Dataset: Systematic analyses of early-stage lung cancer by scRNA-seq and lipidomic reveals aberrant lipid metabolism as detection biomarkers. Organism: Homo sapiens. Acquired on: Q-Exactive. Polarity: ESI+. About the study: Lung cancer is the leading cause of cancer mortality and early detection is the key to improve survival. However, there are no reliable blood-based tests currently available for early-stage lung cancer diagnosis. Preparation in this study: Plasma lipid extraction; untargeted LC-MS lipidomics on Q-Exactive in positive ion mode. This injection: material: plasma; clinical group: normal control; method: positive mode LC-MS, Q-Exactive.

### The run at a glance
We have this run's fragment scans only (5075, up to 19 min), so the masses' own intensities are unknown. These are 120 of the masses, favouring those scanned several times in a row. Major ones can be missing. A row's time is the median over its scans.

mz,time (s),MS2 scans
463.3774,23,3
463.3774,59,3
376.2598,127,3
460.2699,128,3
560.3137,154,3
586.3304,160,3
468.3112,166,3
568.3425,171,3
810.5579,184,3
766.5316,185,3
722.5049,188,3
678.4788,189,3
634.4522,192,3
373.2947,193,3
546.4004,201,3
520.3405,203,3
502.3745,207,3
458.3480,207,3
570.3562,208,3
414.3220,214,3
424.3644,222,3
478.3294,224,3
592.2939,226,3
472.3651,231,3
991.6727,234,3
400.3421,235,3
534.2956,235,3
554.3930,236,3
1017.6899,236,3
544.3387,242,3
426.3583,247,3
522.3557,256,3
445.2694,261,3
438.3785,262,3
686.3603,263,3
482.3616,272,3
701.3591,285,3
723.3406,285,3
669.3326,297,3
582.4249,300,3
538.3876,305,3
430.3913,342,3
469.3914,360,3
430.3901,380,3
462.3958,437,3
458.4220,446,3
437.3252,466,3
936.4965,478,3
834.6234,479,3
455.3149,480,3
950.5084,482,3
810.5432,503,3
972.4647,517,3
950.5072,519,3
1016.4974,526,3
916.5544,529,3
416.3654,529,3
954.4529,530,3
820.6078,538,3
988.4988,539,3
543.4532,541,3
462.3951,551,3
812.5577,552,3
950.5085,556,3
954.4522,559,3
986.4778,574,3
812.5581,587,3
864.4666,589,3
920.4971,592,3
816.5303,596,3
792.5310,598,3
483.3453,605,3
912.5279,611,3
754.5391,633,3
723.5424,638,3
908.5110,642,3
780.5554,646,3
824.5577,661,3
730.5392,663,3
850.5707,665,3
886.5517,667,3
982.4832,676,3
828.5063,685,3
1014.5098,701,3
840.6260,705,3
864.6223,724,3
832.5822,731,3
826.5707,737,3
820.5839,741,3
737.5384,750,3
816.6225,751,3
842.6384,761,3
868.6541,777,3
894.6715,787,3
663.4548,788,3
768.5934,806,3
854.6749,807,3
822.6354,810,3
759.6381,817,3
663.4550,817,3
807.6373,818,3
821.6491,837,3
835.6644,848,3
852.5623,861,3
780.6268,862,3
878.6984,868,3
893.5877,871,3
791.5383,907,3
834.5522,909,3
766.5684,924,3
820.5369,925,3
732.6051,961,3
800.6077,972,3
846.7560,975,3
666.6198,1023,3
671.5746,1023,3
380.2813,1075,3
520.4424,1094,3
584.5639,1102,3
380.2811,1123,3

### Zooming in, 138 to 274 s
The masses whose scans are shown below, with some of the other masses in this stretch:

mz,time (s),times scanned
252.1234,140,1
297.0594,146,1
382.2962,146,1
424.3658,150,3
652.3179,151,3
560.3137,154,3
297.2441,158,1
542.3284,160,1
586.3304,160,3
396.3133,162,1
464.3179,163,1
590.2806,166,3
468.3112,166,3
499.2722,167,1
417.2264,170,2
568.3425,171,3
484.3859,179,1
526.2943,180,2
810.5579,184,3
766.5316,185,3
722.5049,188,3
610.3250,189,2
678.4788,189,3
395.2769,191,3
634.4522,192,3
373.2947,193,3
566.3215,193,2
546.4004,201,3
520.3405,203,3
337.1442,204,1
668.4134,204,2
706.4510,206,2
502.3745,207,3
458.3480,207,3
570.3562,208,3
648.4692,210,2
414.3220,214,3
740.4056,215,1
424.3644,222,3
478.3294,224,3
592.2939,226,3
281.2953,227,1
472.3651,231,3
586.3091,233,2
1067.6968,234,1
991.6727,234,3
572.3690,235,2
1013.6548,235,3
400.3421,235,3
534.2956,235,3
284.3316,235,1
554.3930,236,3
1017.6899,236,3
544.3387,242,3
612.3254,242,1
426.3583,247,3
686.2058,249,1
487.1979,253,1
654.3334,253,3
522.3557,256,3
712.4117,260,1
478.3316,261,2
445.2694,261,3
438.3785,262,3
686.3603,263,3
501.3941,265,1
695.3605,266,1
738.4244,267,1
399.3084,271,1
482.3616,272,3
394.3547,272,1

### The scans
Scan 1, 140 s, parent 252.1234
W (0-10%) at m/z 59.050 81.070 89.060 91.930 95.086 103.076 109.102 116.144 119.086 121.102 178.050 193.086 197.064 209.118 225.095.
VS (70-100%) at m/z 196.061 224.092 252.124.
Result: Likely CCOC(=O)c1cc(C(=O)OCC)c(C)nc1C (C13H17NO4, [M+H]+). Estimated probability 0.71. Likely class: Pyridines and derivatives.
Structure candidates for C13H17NO4 [M+H]+, most likely first: 0.71 CCOC(=O)c1cc(C(=O)OCC)c(C)nc1C | 0.08 diethyl 2-ethylpyridine-3,5-dicarboxylate, CCOC(=O)c1cnc(CC)c(C(=O)OCC)c1 | 0.21 not listed
Peaks: 103.076 = C5H11O2+ loss of C8H7NO2 | 196.061 = C9H10NO4+ loss of C4H8 | 209.118 = C12H17O3+ loss of HNCO | 224.092 = C11H14NO4+ loss of C2H4 | 252.124 = precursor

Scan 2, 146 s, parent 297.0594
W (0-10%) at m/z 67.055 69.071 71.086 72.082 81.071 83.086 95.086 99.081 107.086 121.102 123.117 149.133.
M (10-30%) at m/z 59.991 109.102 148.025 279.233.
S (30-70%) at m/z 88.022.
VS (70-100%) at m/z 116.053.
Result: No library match. No confident formula. Low-mass fragments fit 107.086 C8H11+, 95.086 C7H11+, 81.071 C6H9+, 72.082 C4H10N+, 71.086 C5H11+, 69.071 C5H9+.

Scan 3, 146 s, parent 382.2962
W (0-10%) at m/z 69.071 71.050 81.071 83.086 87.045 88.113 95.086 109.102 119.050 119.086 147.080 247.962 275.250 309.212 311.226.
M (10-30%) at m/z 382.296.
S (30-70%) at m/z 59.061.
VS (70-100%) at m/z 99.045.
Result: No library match. No confident formula. Low-mass fragments fit 88.113 C5H14N+, 81.071 C6H9+, 59.061 C2H7N2+.

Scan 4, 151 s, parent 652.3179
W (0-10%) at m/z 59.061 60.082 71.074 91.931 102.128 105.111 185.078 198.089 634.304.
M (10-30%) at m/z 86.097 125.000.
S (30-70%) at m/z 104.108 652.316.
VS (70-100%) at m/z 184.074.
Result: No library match. No confident formula. Low-mass fragments fit 104.108 C5H14NO+, 86.097 C5H12N+, 60.082 C3H10N+, 59.061 C2H7N2+. Possible markers: 104.108 (choline).

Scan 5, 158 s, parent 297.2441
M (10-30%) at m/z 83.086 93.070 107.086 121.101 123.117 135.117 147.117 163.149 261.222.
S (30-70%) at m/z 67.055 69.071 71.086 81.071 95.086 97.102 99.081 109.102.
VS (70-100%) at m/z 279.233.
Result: Ion formula C18H33O3+; adduct and structure open. A better scan would help confirm this. Estimated probability 0.98.
Peaks: 67.055 = C5H7+ | 69.071 = C5H9+ | 71.086 = C5H11+ | 81.071 = C6H9+ | 83.086 = C6H11+ | 93.070 = C7H9+ | 95.086 = C7H11+ | 97.102 = C7H13+ | 99.081 = C6H11O+ loss of C12H22O2 | 107.086 = C8H11+ loss of C10H22O3 | 109.102 = C8H13+ loss of C10H20O3 | 121.101 = C9H13+ loss of C9H20O3 | 123.117 = C9H15+ loss of C9H18O3 | 135.117 = C10H15+ loss of C8H18O3 | 147.117 = C11H15+ | 163.149 = C12H19+ loss of C6H14O3 | 261.222 = C18H29O+ loss of 2 H2O | 279.233 = C18H31O2+ loss of H2O

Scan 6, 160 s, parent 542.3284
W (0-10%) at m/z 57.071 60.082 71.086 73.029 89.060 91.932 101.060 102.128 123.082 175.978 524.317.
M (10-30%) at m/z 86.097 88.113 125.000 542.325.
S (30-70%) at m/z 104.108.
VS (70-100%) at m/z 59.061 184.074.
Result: Ion formula C28H49NO7P+; adduct and structure open. Estimated probability 0.93. Likely class: Glycerophospholipids. A better scan would help confirm this.
Peaks: 71.086 = C5H11+ | 73.029 = C3H5O2+ | 86.097 = C5H12N+ | 88.113 = C5H14N+ | 102.128 = C6H16N+ | 104.108 = C5H14NO+ | 125.000 = C2H6O4P+ | 184.074 = C5H15NO4P+ | 542.325 = precursor

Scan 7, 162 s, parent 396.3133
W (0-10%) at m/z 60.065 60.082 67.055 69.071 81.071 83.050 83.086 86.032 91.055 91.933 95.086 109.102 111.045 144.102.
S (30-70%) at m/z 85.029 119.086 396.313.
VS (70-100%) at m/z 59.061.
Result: Tentative composition C23H42NO4+. Estimated probability 0.88.
Peaks: 60.082 = C3H10N+ | 69.071 = C5H9+ | 85.029 = C4H5O2+ | 95.086 = C7H11+ | 119.086 = C9H11+ | 396.313 = precursor

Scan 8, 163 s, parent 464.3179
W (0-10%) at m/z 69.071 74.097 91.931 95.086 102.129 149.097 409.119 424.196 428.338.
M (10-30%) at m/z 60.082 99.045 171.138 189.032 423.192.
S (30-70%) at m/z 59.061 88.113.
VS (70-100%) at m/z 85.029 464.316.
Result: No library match. No confident formula. Low-mass fragments fit 95.086 C7H11+, 88.113 C5H14N+, 85.029 C4H5O2+, 74.097 C4H12N+, 69.071 C5H9+, 60.082 C3H10N+, 59.061 C2H7N2+. Possible markers: 85.029 (the acylcarnitine marker).

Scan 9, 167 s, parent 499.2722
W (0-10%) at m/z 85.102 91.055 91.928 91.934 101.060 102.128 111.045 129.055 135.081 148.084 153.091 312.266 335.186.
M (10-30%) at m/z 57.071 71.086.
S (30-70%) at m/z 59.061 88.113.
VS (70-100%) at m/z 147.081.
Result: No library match. No confident formula. Low-mass fragments fit 102.128 C6H16N+, 91.055 C7H7+, 88.113 C5H14N+, 85.102 C6H13+, 71.086 C5H11+, 59.061 C2H7N2+, 57.071 C4H9+.

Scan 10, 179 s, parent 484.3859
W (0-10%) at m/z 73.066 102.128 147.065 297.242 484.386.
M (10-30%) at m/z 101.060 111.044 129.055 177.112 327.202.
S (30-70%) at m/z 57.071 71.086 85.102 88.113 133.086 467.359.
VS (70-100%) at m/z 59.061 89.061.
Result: Ion formula C24H54NO8+; adduct and structure open. Estimated probability 0.98. Likely class: Organooxygen compounds.
Peaks: 57.071 = C4H9+ | 71.086 = C5H11+ | 85.102 = C6H13+ | 89.061 = C4H9O2+ | 101.060 = C5H9O2+ | 111.044 = C6H7O2+ | 129.055 = C6H9O3+ | 133.086 = C6H13O3+ | 147.065 = C6H11O4+ | 177.112 = C8H17O4+ | 327.202 = C14H31O8+ loss of C10H23N | 467.359 = C24H51O8+ loss of NH3 | 484.386 = precursor

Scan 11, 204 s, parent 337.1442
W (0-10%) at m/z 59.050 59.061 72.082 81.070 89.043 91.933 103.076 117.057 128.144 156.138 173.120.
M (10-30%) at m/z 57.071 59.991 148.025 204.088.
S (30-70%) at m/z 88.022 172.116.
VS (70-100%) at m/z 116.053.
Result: Tentative composition C14H29N2OS3+. Estimated probability 0.50.
Peaks: 57.071 = C4H9+ | 59.061 = C2H7N2+ | 59.991 = CH2NS+ | 88.022 = C3H6NS+ | 116.053 = C5H10NS+ | 148.025 = C5H10NS2+ loss of C9H19NOS | 172.116 = C9H18NS+ loss of C5H11NOS2 | 204.088 = C9H18NS2+ loss of C5H11NOS

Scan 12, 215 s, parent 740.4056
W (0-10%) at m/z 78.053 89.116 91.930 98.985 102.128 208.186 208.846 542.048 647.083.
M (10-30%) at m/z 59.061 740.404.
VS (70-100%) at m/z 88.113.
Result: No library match. No confident formula. Low-mass fragments fit 88.113 C5H14N+, 59.061 C2H7N2+.

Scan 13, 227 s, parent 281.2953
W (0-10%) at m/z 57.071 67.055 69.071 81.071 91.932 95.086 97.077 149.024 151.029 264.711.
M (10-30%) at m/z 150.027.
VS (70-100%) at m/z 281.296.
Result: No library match. No confident formula. Low-mass fragments fit 97.077 C5H9N2+, 95.086 C7H11+, 81.071 C6H9+, 69.071 C5H9+, 67.055 C5H7+, 57.071 C4H9+.

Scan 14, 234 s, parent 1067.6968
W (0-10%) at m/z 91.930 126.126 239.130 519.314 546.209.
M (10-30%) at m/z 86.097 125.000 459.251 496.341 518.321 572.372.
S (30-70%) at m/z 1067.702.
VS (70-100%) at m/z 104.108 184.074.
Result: Tentative composition C52H104N2NaO14P2+. What was isolated is the M+2 isotope of that ion. Estimated probability 0.88.

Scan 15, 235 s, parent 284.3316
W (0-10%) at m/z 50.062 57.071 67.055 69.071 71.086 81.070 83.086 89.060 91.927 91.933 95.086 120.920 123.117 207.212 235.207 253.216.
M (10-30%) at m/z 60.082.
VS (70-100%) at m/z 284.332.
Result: Tentatively cetrimonium, CCCCCCCCCCCCCCCC[N+](C)(C)C or a related isomer (C19H42N, [M]+).

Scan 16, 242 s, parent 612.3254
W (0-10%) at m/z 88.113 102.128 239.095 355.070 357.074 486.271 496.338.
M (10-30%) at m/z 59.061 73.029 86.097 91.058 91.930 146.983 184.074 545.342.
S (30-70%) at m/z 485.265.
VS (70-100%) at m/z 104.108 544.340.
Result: Tentative composition C27H50NO14+. This spectrum alone may not be enough to confirm it. Estimated probability 0.53.
Peaks: 73.029 = C3H5O2+

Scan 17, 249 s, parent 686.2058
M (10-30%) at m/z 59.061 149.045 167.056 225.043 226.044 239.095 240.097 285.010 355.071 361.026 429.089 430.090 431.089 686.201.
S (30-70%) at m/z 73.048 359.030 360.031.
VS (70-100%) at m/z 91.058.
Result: Likely siloxane background ion. Estimated probability 0.95.

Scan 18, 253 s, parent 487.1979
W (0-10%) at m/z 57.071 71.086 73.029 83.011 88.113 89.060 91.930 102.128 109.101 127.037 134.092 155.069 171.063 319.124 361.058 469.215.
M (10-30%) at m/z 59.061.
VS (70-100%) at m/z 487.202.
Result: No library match. No confident formula. Low-mass fragments fit 102.128 C6H16N+, 89.060 C4H9O2+, 88.113 C5H14N+, 73.029 C3H5O2+, 71.086 C5H11+, 59.061 C2H7N2+, 57.071 C4H9+. Possible markers: 89.060 (polyethylene glycol unit).

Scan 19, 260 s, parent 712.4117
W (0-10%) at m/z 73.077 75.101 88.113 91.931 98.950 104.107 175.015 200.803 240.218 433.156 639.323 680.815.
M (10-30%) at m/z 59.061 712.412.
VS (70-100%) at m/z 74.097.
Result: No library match. No confident formula. Low-mass fragments fit 74.097 C4H12N+, 73.077 C3H9N2+, 59.061 C2H7N2+.

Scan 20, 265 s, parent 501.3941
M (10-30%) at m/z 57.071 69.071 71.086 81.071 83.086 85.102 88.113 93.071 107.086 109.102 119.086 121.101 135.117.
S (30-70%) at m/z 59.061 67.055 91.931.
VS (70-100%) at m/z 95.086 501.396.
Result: Ion formula C32H53O4+; adduct and structure open. A better scan would help confirm this. Estimated probability 0.95.
Peaks: 57.071 = C4H9+ | 67.055 = C5H7+ | 69.071 = C5H9+ | 71.086 = C5H11+ | 81.071 = C6H9+ | 83.086 = C6H11+ | 85.102 = C6H13+ | 93.071 = C7H9+ | 95.086 = C7H11+ | 107.086 = C8H11+ | 109.102 = C8H13+ | 119.086 = C9H11+ | 121.101 = C9H13+ | 135.117 = C10H15+ | 501.396 = precursor

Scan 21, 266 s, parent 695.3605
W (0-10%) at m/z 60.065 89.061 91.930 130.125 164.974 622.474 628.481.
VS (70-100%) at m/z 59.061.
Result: Tentative composition C35H57N2O8P2+. Another ion of the same compound would help confirm this. Estimated probability 0.61.
Peaks: 59.061 = C2H7N2+

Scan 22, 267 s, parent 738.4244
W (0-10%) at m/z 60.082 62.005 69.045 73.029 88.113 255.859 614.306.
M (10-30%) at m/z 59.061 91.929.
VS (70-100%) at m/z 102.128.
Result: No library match. No confident formula. Low-mass fragments fit 102.128 C6H16N+, 59.061 C2H7N2+.

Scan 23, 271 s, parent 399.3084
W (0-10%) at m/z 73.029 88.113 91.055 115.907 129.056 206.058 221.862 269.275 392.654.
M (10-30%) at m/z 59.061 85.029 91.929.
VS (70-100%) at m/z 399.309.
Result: Ion formula C21H44NaO5+; adduct and structure open. Another ion of the same compound would help confirm this.

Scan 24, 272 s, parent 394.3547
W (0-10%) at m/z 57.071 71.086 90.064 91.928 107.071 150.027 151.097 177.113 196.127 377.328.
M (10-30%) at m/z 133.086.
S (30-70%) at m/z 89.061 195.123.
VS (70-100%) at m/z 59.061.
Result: Ion C21H48NO5+, likely [M+NH4]+ of C21H44O5; structure open. Estimated probability 0.97. Likely class: Organooxygen compounds.
Structure candidates for C21H44O5 [M+NH4]+, most likely first: 0.31 2-[2-[2-(2-tridecoxyethoxy)ethoxy]ethoxy]ethanol, CCCCCCCCCCCCCOCCOCCOCCOCCO | 0.03 CCCCCCCCCCCC(C)OCCOCCOCCOCCO (in silico) | 0.66 not listed
Peaks: 107.071 = C4H11O3+ | 195.123 = C8H19O5+ loss of C13H29N

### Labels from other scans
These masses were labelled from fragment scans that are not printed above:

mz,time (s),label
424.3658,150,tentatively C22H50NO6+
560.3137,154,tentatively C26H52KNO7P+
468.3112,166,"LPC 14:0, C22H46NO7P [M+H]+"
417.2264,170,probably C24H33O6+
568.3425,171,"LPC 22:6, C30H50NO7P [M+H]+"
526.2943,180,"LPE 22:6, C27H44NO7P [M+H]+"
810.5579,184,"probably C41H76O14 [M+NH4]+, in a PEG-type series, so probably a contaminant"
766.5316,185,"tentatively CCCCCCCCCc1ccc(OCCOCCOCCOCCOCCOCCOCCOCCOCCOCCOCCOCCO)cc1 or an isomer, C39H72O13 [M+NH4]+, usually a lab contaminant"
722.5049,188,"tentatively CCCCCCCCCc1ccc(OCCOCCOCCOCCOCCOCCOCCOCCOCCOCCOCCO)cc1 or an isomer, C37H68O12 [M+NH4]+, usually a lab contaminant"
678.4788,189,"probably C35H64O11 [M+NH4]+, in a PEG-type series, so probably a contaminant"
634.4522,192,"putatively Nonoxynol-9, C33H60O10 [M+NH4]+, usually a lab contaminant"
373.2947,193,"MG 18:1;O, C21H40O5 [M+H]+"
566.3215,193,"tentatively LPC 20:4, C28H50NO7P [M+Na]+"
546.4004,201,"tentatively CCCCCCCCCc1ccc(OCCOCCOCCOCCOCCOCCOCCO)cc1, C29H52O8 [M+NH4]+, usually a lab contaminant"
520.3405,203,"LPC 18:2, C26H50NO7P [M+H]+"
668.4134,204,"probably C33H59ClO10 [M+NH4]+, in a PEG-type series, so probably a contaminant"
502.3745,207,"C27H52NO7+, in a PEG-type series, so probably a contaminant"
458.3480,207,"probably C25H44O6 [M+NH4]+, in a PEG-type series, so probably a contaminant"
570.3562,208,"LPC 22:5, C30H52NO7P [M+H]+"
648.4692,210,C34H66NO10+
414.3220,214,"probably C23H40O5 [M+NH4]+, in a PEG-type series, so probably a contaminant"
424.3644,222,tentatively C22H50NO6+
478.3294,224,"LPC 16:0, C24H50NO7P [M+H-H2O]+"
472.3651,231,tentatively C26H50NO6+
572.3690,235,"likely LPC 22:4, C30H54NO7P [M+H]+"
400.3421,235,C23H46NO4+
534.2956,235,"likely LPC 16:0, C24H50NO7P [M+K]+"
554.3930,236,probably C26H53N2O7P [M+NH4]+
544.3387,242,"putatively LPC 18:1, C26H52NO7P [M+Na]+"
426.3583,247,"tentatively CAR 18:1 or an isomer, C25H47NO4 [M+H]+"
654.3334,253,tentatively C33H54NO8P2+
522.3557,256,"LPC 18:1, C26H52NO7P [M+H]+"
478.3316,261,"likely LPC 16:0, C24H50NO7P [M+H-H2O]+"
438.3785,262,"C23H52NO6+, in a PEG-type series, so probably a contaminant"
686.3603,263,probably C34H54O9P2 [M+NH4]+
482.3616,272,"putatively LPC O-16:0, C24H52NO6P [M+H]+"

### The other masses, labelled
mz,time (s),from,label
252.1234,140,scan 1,"likely CCOC(=O)c1cc(C(=O)OCC)c(C)nc1C, C13H17NO4 [M+H]+"
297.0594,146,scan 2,unknown
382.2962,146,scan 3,unknown
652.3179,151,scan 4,unknown
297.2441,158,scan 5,probably C18H33O3+
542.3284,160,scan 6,probably C28H49NO7P+
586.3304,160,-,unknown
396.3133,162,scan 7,tentatively C23H42NO4+
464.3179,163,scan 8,unknown
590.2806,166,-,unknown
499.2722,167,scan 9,unknown
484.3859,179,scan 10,C24H54NO8+
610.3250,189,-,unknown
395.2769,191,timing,probably [M+Na]+ of the molecule that gives 373.2947 (MG 18:1;O)
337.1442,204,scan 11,tentatively C14H29N2OS3+
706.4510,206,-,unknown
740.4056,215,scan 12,unknown
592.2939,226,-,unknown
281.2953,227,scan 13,unknown
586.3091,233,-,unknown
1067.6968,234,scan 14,perhaps an isotope peak of C52H104N2NaO14P2+
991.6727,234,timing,probably [2M+H]+ of the molecule that gives 534.2956 (likely LPC 16:0)
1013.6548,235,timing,probably [2M+Na]+ of the molecule that gives 534.2956 (likely LPC 16:0)
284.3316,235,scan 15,"tentatively cetrimonium or an isomer, C19H42N [M]+, usually a lab contaminant"
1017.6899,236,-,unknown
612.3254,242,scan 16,tentatively C27H50NO14+
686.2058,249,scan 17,probably a siloxane background ion
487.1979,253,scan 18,unknown
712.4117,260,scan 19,unknown
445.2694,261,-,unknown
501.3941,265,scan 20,probably C32H53O4+
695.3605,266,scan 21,tentatively C35H57N2O8P2+
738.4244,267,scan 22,unknown
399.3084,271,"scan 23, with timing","probably [M+Na]+ of the molecule that gives 394.3547 (C21H44O5), in a PEG-type series, so probably a contaminant"
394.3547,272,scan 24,"probably C21H44O5 [M+NH4]+, in a PEG-type series, so probably a contaminant"

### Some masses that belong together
- At 193 s, 2 masses probably come from one molecule, MG 18:1;O (C21H40O5): 373.2947 [M+H]+ and 395.2769 [M+Na]+.
- At 235 s, 3 masses probably come from one molecule, likely LPC 16:0 (C24H50NO7P): 534.2956 [M+K]+, 991.6727 [2M+H]+ and 1013.6548 [2M+Na]+.
- At 272 s, 2 masses probably come from one molecule, C21H44O5, in a PEG-type series, so probably a contaminant: 394.3547 [M+NH4]+ and 399.3084 [M+Na]+.